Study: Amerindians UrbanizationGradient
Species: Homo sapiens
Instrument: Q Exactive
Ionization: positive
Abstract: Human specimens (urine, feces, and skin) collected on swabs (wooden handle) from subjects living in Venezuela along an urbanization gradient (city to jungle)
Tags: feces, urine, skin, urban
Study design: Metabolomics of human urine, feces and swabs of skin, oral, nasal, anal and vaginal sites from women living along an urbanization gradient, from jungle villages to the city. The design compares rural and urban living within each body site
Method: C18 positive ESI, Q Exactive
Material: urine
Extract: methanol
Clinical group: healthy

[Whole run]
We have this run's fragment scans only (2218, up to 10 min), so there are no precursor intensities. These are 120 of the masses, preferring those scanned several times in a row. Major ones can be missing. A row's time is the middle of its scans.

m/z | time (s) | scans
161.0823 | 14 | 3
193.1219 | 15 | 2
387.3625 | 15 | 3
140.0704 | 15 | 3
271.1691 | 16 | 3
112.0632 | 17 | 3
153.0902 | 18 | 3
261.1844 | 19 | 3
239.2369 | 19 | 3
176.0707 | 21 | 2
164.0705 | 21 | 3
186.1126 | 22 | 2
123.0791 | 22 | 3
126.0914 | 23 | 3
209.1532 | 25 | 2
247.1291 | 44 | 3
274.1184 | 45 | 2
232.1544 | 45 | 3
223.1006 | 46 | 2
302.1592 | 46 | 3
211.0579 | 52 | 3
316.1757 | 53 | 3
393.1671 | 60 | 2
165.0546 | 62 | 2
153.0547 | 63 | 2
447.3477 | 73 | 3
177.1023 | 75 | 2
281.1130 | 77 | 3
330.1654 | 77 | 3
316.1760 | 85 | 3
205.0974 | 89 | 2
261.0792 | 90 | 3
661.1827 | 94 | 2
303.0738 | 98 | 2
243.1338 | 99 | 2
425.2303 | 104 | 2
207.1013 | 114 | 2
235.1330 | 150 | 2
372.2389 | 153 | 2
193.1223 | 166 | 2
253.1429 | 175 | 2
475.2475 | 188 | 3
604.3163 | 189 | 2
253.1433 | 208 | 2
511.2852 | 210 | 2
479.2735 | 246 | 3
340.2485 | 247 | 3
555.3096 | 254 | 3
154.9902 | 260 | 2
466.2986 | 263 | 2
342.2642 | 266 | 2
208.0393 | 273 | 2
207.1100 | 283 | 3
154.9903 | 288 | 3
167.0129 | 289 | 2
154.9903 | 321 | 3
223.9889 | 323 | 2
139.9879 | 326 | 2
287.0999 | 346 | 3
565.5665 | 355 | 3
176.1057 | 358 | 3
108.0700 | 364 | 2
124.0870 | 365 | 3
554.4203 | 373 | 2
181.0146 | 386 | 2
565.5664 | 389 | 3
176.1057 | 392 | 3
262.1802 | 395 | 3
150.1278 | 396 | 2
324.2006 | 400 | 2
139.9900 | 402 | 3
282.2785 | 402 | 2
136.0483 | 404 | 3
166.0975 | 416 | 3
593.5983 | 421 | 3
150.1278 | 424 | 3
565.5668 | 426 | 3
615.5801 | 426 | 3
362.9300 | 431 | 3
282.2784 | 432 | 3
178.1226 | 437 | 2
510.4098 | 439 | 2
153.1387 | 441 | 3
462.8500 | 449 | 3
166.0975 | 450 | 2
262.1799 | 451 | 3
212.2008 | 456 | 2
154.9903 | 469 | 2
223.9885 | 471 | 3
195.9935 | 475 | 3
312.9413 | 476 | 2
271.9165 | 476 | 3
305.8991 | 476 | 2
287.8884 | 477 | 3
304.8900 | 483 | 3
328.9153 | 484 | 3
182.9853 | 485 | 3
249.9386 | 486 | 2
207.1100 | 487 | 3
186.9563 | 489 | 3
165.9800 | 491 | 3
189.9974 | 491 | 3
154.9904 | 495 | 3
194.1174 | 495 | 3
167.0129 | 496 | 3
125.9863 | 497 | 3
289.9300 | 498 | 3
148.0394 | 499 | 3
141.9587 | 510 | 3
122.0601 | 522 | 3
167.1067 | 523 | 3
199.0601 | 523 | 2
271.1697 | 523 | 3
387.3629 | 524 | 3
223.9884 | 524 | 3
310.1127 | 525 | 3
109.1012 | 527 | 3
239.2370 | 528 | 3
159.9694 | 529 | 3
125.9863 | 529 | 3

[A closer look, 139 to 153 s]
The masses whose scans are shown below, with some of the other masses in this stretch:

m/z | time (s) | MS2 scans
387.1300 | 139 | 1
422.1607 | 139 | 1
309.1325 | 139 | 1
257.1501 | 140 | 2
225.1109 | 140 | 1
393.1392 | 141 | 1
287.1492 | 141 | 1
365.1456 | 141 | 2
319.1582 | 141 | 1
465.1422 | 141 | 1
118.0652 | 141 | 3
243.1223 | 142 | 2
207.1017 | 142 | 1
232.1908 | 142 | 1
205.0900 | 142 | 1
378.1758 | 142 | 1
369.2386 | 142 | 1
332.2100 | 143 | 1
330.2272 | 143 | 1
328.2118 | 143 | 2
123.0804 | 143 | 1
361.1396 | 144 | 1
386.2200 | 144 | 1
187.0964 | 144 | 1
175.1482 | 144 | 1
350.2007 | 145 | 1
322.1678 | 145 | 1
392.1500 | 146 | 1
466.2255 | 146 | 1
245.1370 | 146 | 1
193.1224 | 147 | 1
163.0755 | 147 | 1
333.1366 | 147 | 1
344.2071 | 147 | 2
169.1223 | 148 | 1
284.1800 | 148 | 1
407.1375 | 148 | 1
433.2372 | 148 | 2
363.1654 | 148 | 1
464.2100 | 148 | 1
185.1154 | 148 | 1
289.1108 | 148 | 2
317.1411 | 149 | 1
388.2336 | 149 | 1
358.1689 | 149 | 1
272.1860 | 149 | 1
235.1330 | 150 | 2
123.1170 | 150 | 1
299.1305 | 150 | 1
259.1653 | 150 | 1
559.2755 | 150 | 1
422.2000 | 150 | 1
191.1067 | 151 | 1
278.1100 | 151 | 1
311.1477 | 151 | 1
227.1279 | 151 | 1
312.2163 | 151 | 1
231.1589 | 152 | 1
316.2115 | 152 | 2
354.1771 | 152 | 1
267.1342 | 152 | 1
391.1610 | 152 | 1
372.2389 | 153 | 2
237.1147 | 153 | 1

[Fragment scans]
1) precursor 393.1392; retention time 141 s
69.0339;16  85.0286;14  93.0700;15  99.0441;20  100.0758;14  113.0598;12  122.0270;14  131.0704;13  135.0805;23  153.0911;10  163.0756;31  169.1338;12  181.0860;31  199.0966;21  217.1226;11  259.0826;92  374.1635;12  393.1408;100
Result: C17H21N4O7+; most likely C17H20N4O7 as [M+H]+. No structure assigned.
Chance of each structure for C17H20N4O7 [M+H]+: Cc1cc2nc3c(=O)[nH]c(=O)nc-3n(CC(O)C(O)C(O)CO)c2cc1CO: 0.06; Riboflavol, Cc1cc2nc3c(=O)n(O)c(=O)nc-3n(CC(O)C(O)C(O)CO)c2cc1C: 0.05; Cc1cc2c(nc3c(=O)[nH]c(=O)nc-3n2CC(O)C(O)C(O)CO)c(O)c1C (in silico): 0.03; none of these: 0.86
Annotated peaks: 393.1408 C17H21N4O7+ (precursor); 217.1226 C14H17O2+; 199.0966 C10H15O4+; 181.0860 C10H13O3+; 169.1338 C9H17N2O+; 163.0756 C10H11O2+; 153.0911 C9H13O2+; 135.0805 C9H11O+; 131.0704 C6H11O3+; 113.0598 C6H9O2+; 100.0758 C5H10NO+; 99.0441 C5H7O2+; 93.0700 C7H9+; 85.0286 C4H5O2+; 69.0339 C4H5O+

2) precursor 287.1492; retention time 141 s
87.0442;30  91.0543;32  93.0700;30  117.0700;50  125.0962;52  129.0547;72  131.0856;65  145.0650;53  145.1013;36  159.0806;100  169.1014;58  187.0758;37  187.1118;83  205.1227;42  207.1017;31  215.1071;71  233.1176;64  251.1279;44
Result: C14H23O6+; most likely C14H22O6 as [M+H]+. No structure assigned.
Annotated peaks: 251.1279 C14H19O4+ (2 H2O lost); 233.1176 C14H17O3+ (3 H2O lost); 215.1071 C14H15O2+; 207.1017 C12H15O3+; 205.1227 C13H17O2+; 187.1118 C13H15O+; 187.0758 C12H11O2+; 169.1014 C13H13+; 159.0806 C11H11O+; 145.1013 C11H13+; 145.0650 C10H9O+; 131.0856 C10H11+; 129.0547 C6H9O3+; 125.0962 C8H13O+; 117.0700 C9H9+; 93.0700 C7H9+; 91.0543 C7H7+; 87.0442 C4H7O2+

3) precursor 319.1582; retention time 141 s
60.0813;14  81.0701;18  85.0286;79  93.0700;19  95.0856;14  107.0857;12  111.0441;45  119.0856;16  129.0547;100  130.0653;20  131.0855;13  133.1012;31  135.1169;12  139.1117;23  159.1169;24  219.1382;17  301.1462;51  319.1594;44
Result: Small ions: 159.1169 C12H15+, 135.1169 C10H15+, 133.1012 C10H13+, 131.0855 C10H11+, 130.0653 C9H8N+, 119.0856 C9H11+, 107.0857 C8H11+, 95.0856 C7H11+, 93.0700 C7H9+, 85.0286 C4H5O2+, 81.0701 C6H9+, 60.0813 C3H10N+. Often a marker: 130.0653 (indole methylene), 85.0286 (the acylcarnitine marker); isomers are possible.

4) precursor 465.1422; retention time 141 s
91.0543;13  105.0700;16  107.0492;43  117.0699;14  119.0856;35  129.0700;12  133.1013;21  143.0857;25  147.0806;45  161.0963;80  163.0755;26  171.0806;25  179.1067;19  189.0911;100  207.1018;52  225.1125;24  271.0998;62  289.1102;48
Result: Neutral losses: C6H8O6 to 289.1102. Tentative formulas, best first: C19H29O11S+, score 0.82; C21H26N2O8P+, score 0.14. Top candidate: [M+H]+ of C19H28O11S. If C19H29O11S+: assigned product ions: 289.1102 C13H21O5S+, 271.0998 C13H19O4S+, 225.1125 C12H17O4+, 207.1018 C12H15O3+, 189.0911 C12H13O2+, 179.1067 C11H15O2+, 171.0806 C12H11O+, 163.0755 C10H11O2+, 161.0963 C11H13O+, 147.0806 C10H11O+, 143.0857 C11H11+, 133.1013 C10H13+, 129.0700 C10H9+, 119.0856 C9H11+, 117.0699 C9H9+, 107.0492 C7H7O+, 105.0700 C8H9+, 91.0543 C7H7+.

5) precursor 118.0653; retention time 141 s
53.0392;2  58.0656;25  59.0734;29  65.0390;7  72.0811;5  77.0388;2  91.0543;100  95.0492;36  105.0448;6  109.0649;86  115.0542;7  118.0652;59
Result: Composition C8H8N+; not identified further.

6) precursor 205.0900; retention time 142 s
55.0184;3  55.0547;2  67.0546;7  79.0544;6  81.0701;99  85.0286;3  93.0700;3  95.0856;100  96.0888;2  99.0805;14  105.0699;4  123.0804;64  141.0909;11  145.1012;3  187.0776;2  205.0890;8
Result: Ion formula probably C9H17O3S+.
Annotated peaks: 205.0890 C9H17O3S+ (precursor); 141.0909 C8H13O2+ (CH4OS lost); 123.0804 C8H11O+; 99.0805 C6H11O+; 95.0856 C7H11+; 81.0701 C6H9+; 79.0544 C6H7+; 67.0546 C5H7+

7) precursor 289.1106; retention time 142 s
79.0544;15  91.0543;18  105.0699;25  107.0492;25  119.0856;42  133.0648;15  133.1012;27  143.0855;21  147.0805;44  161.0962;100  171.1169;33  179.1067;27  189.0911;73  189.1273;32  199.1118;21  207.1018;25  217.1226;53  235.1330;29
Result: Small ions: 171.1169 C13H15+, 143.0855 C11H11+, 133.1012 C10H13+, 119.0856 C9H11+, 105.0699 C8H9+, 91.0543 C7H7+, 79.0544 C6H7+. Often a marker: 91.0543 (benzyl or tropylium); isomers are possible.

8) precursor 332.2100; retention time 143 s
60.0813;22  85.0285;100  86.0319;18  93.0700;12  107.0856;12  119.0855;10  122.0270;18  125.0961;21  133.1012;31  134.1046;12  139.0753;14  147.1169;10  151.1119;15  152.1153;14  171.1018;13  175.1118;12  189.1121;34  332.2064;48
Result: Small ions: 151.1119 C10H15O+, 147.1169 C11H15+, 133.1012 C10H13+, 119.0855 C9H11+, 107.0856 C8H11+, 93.0700 C7H9+, 85.0285 C4H5O2+, 60.0813 C3H10N+. Often a marker: 85.0285 (the acylcarnitine marker); isomers are possible.

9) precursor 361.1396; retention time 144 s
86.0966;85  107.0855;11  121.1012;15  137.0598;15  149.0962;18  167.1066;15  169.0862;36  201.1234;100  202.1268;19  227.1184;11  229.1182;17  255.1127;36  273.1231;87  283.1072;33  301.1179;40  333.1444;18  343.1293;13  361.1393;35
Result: C18H21N2O6+; most likely C18H20N2O6 as [M+H]+. No structure assigned. A better scan would help confirm this.
Chance of each structure for C18H20N2O6 [M+H]+: CC1=C(CCC(=O)O)C(=Cc2[nH]c(C=O)c(C)c2CCC(=O)O)NC1=O (in silico): 0.07; Cc1c(-c2[nH]c(C=O)c(CCC(=O)O)c2C)[nH]c(C=O)c1CCC(=O)O (in silico): 0.03; Cc1c(C=O)[nH]c(-c2[nH]c(C=O)c(C)c2CCC(=O)O)c1CCC(=O)O (in silico): 0.03; none of these: 0.87
Annotated peaks: 361.1393 C18H21N2O6+ (precursor); 343.1293 C18H19N2O5+ (H2O lost); 333.1444 C17H21N2O5+ (CO lost); 301.1179 C16H17N2O4+ (C2H4O2 lost); 283.1072 C16H15N2O3+ (C2H6O3 lost); 273.1231 C15H17N2O3+ (C3H4O3 lost); 255.1127 C15H15N2O2+; 229.1182 C10H17N2O4+; 227.1184 C14H15N2O+; 169.0862 C9H13O3+; 167.1066 C10H15O2+; 149.0962 C10H13O+; 137.0598 C8H9O2+; 121.1012 C9H13+; 107.0855 C8H11+; 86.0966 C5H12N+

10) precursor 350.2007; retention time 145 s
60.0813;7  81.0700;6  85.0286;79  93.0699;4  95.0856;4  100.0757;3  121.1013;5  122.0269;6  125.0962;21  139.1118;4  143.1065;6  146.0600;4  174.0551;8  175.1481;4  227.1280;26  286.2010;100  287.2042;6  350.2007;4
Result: Ion formula probably C16H32NO5S+.
Annotated peaks: 350.2007 C16H32NO5S+ (precursor); 286.2010 C15H28NO4+ (CH4OS lost); 227.1280 C12H19O4+; 143.1065 C8H15O2+; 125.0962 C8H13O+; 122.0269 C3H8NO2S+; 121.1013 C9H13+; 95.0856 C7H11+; 85.0286 C4H5O2+; 81.0700 C6H9+; 60.0813 C3H10N+

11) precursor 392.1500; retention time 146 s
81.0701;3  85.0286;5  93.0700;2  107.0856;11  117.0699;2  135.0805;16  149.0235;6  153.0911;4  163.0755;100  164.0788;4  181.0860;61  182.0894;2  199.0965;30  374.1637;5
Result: Tentative formulas, best first: C23H22NO5+, score 0.54. If C23H22NO5+: assigned ions: 199.0965 C10H15O4+, 181.0860 C10H13O3+, 163.0755 C10H11O2+, 153.0911 C9H13O2+, 149.0235 C8H5O3+, 135.0805 C9H11O+, 107.0856 C8H11+, 85.0286 C4H5O2+.

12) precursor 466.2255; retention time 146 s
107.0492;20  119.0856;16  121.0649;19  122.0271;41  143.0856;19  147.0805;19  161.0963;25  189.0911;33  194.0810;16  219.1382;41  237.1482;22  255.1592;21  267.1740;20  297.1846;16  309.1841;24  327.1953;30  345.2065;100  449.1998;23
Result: C24H36NO6S+; most likely C24H35NO6S as [M+H]+. No structure assigned.
Annotated peaks: 449.1998 C24H33O6S+ (NH3 lost); 345.2065 C21H29O4+; 327.1953 C21H27O3+; 309.1841 C21H25O2+; 297.1846 C20H25O2+; 267.1740 C19H23O+; 255.1592 C14H23O4+; 237.1482 C14H21O3+; 219.1382 C14H19O2+; 194.0810 C10H12NO3+; 189.0911 C12H13O2+; 161.0963 C11H13O+; 147.0805 C10H11O+; 143.0856 C11H11+; 122.0271 C3H8NO2S+; 121.0649 C8H9O+; 119.0856 C9H11+; 107.0492 C7H7O+

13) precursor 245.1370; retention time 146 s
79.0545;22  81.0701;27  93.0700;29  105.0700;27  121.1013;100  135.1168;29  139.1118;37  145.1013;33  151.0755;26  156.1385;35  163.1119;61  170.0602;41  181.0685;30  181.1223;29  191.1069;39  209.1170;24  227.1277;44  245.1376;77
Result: Neutral losses: H2O to 227.1277, 2 H2O to 209.1170, CH2O2 + H2O to 181.1223. Small ions: 145.1013 C11H13+, 139.1118 C9H15O+, 135.1168 C10H15+, 121.1013 C9H13+, 105.0700 C8H9+, 93.0700 C7H9+, 81.0701 C6H9+, 79.0545 C6H7+.

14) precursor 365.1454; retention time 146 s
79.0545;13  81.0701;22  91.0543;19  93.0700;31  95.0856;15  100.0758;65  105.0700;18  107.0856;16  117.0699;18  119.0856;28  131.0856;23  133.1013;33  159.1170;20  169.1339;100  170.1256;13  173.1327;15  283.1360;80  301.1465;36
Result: Small ions: 169.1339 C9H17N2O+, 159.1170 C12H15+, 133.1013 C10H13+, 131.0856 C10H11+, 119.0856 C9H11+, 117.0699 C9H9+, 107.0856 C8H11+, 105.0700 C8H9+, 100.0758 C5H10NO+, 95.0856 C7H11+, 93.0700 C7H9+, 91.0543 C7H7+, 81.0701 C6H9+, 79.0545 C6H7+. Often a marker: 91.0543 (benzyl or tropylium); isomers are possible.

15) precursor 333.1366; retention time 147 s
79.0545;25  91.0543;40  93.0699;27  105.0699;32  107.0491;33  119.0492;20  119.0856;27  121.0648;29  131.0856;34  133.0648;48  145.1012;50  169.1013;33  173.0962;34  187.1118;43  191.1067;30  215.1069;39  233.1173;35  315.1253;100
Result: Neutral losses: H2O to 315.1253. Tentative formulas, best first: C18H22ClN2O2+, score 0.69; C15H25O6S+, score 0.17; C17H22N2O3P+, score 0.14. Top candidate: [M+H]+ of C18H21ClN2O2. If C18H22ClN2O2+: fragments: 315.1253 C18H20ClN2O+, 215.1069 C14H15O2+, 191.1067 C12H15O2+, 187.1118 C13H15O+, 173.0962 C12H13O+, 169.1013 C13H13+, 145.1012 C11H13+, 133.0648 C9H9O+, 131.0856 C10H11+, 121.0648 C8H9O+, 119.0856 C9H11+, 119.0492 C8H7O+, 107.0491 C7H7O+, 105.0699 C8H9+, 93.0699 C7H9+, 91.0543 C7H7+, 79.0545 C6H7+.

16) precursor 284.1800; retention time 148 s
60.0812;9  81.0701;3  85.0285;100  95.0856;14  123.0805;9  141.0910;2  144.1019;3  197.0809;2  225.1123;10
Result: Small ions: 95.0856 C7H11+, 60.0812 C3H10N+.

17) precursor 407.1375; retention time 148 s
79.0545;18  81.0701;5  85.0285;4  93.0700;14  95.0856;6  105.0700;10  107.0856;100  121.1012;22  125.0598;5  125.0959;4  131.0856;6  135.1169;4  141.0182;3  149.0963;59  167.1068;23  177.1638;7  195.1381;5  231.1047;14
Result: Neutral losses: C6H8O6 to 231.1047. Tentative formulas, best first: C17H27O9S+, score 0.87. Top candidate: [M+H]+ of C17H26O9S. If C17H27O9S+: peaks explained: 231.1047 C11H19O3S+, 195.1381 C12H19O2+, 177.1638 C13H21+, 167.1068 C10H15O2+, 149.0963 C10H13O+, 135.1169 C10H15+, 131.0856 C10H11+, 125.0598 C7H9O2+, 121.1012 C9H13+, 107.0856 C8H11+, 105.0700 C8H9+, 95.0856 C7H11+, 93.0700 C7H9+, 85.0285 C4H5O2+, 81.0701 C6H9+, 79.0545 C6H7+.

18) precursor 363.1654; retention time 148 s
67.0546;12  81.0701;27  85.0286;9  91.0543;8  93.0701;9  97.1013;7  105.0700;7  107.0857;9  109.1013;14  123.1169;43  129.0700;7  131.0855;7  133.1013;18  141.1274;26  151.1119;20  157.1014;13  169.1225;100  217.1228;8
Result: C16H27O9+; most likely C16H26O9 as [M+H]+. No structure assigned.
Annotated peaks: 217.1228 C14H17O2+; 169.1225 C10H17O2+; 157.1014 C12H13+; 151.1119 C10H15O+; 141.1274 C9H17O+; 133.1013 C10H13+; 131.0855 C10H11+; 129.0700 C10H9+; 123.1169 C9H15+; 109.1013 C8H13+; 107.0857 C8H11+; 105.0700 C8H9+; 97.1013 C7H13+; 93.0701 C7H9+; 91.0543 C7H7+; 85.0286 C4H5O2+; 81.0701 C6H9+; 67.0546 C5H7+

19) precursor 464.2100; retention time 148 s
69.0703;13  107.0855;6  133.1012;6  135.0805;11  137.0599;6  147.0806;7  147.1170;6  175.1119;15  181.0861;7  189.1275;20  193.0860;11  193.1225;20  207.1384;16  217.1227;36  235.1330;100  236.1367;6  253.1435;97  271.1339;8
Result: Tentative formulas, best first: C24H34NO6S+, score 0.76. If C24H34NO6S+: assigned product ions: 271.1339 C17H19O3+, 253.1435 C14H21O4+, 235.1330 C14H19O3+, 217.1227 C14H17O2+, 207.1384 C13H19O2+, 193.1225 C12H17O2+, 193.0860 C11H13O3+, 189.1275 C13H17O+, 181.0861 C10H13O3+, 175.1119 C12H15O+, 147.1170 C11H15+, 147.0806 C10H11O+, 137.0599 C8H9O2+, 135.0805 C9H11O+, 133.1012 C10H13+, 107.0855 C8H11+, 69.0703 C5H9+.

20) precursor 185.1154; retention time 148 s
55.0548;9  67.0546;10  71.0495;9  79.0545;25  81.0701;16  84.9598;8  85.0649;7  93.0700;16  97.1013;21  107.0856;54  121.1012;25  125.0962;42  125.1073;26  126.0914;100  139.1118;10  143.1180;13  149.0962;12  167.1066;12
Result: Composition C10H17O3+; not identified further.
Annotated peaks: 167.1066 C10H15O2+ (H2O lost); 149.0962 C10H13O+ (2 H2O lost); 139.1118 C9H15O+ (CH2O2 lost); 125.0962 C8H13O+ (C2H4O2 lost); 121.1012 C9H13+ (CH2O2 + H2O lost); 107.0856 C8H11+ (C2H6O3 lost); 97.1013 C7H13+ (C3H4O3 lost); 93.0700 C7H9+ (C3H8O3 lost); 85.0649 C5H9O+; 81.0701 C6H9+; 79.0545 C6H7+; 71.0495 C4H7O+; 67.0546 C5H7+; 55.0548 C4H7+

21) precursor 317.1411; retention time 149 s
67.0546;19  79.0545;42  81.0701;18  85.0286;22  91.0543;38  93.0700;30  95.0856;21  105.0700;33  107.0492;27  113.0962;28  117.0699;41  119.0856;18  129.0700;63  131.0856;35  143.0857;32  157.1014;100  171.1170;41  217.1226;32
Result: Tentative formulas, best first: C15H25O5S+, score 0.69; C17H22N2O2P+, score 0.16; C18H22ClN2O+, score 0.10. If C15H25O5S+: peaks explained: 217.1226 C14H17O2+, 171.1170 C13H15+, 157.1014 C12H13+, 143.0857 C11H11+, 131.0856 C10H11+, 129.0700 C10H9+, 119.0856 C9H11+, 117.0699 C9H9+, 113.0962 C7H13O+, 107.0492 C7H7O+, 105.0700 C8H9+, 95.0856 C7H11+, 93.0700 C7H9+, 91.0543 C7H7+, 85.0286 C4H5O2+, 81.0701 C6H9+, 79.0545 C6H7+, 67.0546 C5H7+.

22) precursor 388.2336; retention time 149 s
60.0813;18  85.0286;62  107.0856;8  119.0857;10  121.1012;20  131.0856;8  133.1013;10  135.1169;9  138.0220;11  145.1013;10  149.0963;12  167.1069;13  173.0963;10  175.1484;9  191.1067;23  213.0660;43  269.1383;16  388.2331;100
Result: C19H34NO7+; most likely C19H33NO7 as [M+H]+. No structure assigned.
Annotated peaks: 388.2331 C19H34NO7+ (precursor); 269.1383 C14H21O5+; 191.1067 C12H15O2+; 175.1484 C13H19+; 173.0963 C12H13O+; 167.1069 C10H15O2+; 149.0963 C10H13O+; 145.1013 C11H13+; 135.1169 C10H15+; 133.1013 C10H13+; 131.0856 C10H11+; 121.1012 C9H13+; 119.0857 C9H11+; 107.0856 C8H11+; 85.0286 C4H5O2+; 60.0813 C3H10N+

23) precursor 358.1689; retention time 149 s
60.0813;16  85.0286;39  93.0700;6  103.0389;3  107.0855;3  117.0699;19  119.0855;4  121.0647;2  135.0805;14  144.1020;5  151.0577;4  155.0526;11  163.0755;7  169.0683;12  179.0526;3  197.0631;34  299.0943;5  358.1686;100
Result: Tentative formulas, best first: C17H28NO5S+, score 0.70. If C17H28NO5S+: peaks explained: 299.0943 C14H19O5S+, 197.0631 C10H13O2S+, 179.0526 C10H11OS+, 169.0683 C9H13OS+, 163.0755 C10H11O2+, 155.0526 C8H11OS+, 151.0577 C9H11S+, 144.1020 C7H14NO2+, 135.0805 C9H11O+, 121.0647 C8H9O+, 119.0855 C9H11+, 117.0699 C9H9+, 107.0855 C8H11+, 103.0389 C4H7O3+, 93.0700 C7H9+, 85.0286 C4H5O2+, 60.0813 C3H10N+.

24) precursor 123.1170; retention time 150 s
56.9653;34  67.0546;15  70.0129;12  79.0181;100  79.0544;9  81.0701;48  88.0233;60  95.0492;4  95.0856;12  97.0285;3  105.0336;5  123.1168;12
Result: Ion formula probably C9H15+. Some main peaks are unassigned, so the spectrum may be mixed.

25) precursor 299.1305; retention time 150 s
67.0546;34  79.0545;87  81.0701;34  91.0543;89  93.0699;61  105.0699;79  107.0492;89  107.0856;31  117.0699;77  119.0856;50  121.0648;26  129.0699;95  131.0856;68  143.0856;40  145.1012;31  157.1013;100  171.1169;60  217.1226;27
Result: Ion formula probably C18H19O4+.
Annotated peaks: 217.1226 C14H17O2+ (C4H2O2 lost); 171.1169 C13H15+; 157.1013 C12H13+; 145.1012 C11H13+; 143.0856 C11H11+; 131.0856 C10H11+; 129.0699 C10H9+; 121.0648 C8H9O+; 119.0856 C9H11+; 117.0699 C9H9+; 107.0856 C8H11+; 107.0492 C7H7O+; 105.0699 C8H9+; 93.0699 C7H9+; 91.0543 C7H7+; 81.0701 C6H9+; 79.0545 C6H7+; 67.0546 C5H7+

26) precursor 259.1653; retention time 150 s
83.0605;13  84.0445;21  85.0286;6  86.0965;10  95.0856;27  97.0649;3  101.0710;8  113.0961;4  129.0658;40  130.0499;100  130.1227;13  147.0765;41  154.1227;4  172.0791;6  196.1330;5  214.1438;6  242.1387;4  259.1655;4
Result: [M+H]+ of C12H22N2O4; a weak lead is 4-methylhexanoylglutamine, CCC(C)CCC(=O)NC(CCC(N)=O)C(=O)O or something close to it. Likely class: Carboxylic acids and derivatives.
Annotated peaks: 259.1655 C12H23N2O4+ (precursor); 214.1438 C11H20NO3+ (CH3NO lost); 196.1330 C11H18NO2+ (CH5NO2 lost); 154.1227 C9H16NO+; 147.0765 C5H11N2O3+; 130.1227 C7H16NO+; 130.0499 C5H8NO3+; 129.0658 C5H9N2O2+; 101.0710 C4H9N2O+; 95.0856 C7H11+; 86.0965 C5H12N+; 85.0286 C4H5O2+; 84.0445 C4H6NO+; 83.0605 C4H7N2+

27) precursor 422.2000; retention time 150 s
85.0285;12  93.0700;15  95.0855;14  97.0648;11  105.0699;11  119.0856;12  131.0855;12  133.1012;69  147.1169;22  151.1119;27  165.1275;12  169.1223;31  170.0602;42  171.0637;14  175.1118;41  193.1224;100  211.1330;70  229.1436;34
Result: Ion formula probably C18H32NO10+.
Annotated peaks: 229.1436 C12H21O4+; 211.1330 C12H19O3+; 193.1224 C12H17O2+; 175.1118 C12H15O+; 170.0602 C11H8NO+; 169.1223 C10H17O2+; 165.1275 C11H17O+; 151.1119 C10H15O+; 147.1169 C11H15+; 133.1012 C10H13+; 131.0855 C10H11+; 119.0856 C9H11+; 105.0699 C8H9+; 97.0648 C6H9O+; 95.0855 C7H11+; 93.0700 C7H9+; 85.0285 C4H5O2+

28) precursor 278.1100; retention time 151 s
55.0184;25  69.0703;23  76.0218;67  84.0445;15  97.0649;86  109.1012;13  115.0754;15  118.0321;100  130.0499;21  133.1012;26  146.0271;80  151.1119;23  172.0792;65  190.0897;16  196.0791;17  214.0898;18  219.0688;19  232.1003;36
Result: Small ions: 130.0499 C5H8NO3+, 97.0649 C6H9O+, 84.0445 C4H6NO+, 69.0703 C5H9+, 55.0184 C3H3O+. Often a marker: 84.0445 (glutamate or glutamine fragment); isomers are possible.

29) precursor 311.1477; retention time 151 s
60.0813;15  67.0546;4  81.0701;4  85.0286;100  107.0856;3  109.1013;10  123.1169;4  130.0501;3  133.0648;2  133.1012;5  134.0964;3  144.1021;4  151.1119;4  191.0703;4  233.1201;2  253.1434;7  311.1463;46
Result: Ion formula probably C14H24NaO6+. A better scan would help confirm this.
Annotated peaks: 311.1463 C14H24NaO6+ (precursor); 253.1434 C14H21O4+; 151.1119 C10H15O+; 133.1012 C10H13+; 123.1169 C9H15+; 109.1013 C8H13+; 85.0286 C4H5O2+; 81.0701 C6H9+

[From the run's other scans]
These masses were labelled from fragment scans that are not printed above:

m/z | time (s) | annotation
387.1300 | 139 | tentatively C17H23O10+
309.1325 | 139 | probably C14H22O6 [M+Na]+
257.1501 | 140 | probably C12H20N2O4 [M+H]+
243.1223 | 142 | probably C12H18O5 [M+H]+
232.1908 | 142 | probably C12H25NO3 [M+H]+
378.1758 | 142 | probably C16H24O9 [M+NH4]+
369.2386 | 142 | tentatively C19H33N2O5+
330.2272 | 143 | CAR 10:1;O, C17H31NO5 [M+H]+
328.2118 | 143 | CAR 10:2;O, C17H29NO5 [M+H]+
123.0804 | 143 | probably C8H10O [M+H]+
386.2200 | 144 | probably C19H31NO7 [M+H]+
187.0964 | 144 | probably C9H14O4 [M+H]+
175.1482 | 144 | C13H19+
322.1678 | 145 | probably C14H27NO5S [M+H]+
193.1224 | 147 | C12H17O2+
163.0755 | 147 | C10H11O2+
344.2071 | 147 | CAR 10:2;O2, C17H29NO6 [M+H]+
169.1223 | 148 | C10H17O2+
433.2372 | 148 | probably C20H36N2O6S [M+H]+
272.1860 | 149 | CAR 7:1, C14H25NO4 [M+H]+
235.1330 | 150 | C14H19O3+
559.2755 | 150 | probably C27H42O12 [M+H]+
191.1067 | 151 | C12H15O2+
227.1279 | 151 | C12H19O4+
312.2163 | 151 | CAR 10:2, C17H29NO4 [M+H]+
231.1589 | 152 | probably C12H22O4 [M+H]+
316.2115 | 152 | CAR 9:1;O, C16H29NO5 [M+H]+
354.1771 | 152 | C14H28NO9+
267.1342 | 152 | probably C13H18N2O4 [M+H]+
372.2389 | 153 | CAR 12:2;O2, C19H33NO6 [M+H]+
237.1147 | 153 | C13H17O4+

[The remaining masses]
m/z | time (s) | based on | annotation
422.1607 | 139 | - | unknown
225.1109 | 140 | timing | probably [M+H-H2O]+ of the molecule that gives 243.1223 (C12H18O5)
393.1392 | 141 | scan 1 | probably C17H20N4O7 [M+H]+
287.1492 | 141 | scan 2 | probably C14H22O6 [M+H]+
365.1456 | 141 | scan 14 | unknown
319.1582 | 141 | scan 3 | unknown
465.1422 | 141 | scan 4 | unknown
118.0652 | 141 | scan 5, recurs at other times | probably C8H8N+ (perhaps background, or a peak's tail)
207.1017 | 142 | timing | probably [M+H-2H2O]+ of the molecule that gives 243.1223 (C12H18O5)
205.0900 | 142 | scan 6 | tentatively C9H17O3S+
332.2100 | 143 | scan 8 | unknown
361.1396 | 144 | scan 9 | probably C18H20N2O6 [M+H]+
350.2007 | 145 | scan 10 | tentatively C16H32NO5S+
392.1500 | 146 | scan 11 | unknown
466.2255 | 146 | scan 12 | probably C24H35NO6S [M+H]+
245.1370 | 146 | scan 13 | unknown
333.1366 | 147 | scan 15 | unknown
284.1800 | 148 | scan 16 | unknown
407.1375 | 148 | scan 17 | unknown
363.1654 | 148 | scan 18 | probably C16H26O9 [M+H]+
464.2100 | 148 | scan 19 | unknown
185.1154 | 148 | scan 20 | C10H17O3+
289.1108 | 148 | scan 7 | unknown
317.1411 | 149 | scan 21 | unknown
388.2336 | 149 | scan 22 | probably C19H33NO7 [M+H]+
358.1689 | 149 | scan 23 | unknown
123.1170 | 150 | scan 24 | tentatively C9H15+ (the spectrum may be mixed)
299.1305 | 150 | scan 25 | tentatively C18H19O4+
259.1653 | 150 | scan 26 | tentatively 4-methylhexanoylglutamine or an isomer, C12H22N2O4 [M+H]+
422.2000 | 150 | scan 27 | tentatively C18H32NO10+
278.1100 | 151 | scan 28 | unknown
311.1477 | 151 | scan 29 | tentatively C14H24NaO6+
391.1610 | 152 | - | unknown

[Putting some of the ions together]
- At 142 s, 3 masses probably come from one molecule, C12H18O5: 243.1223 [M+H]+, 225.1109 [M+H-H2O]+ and 207.1017 [M+H-2H2O]+.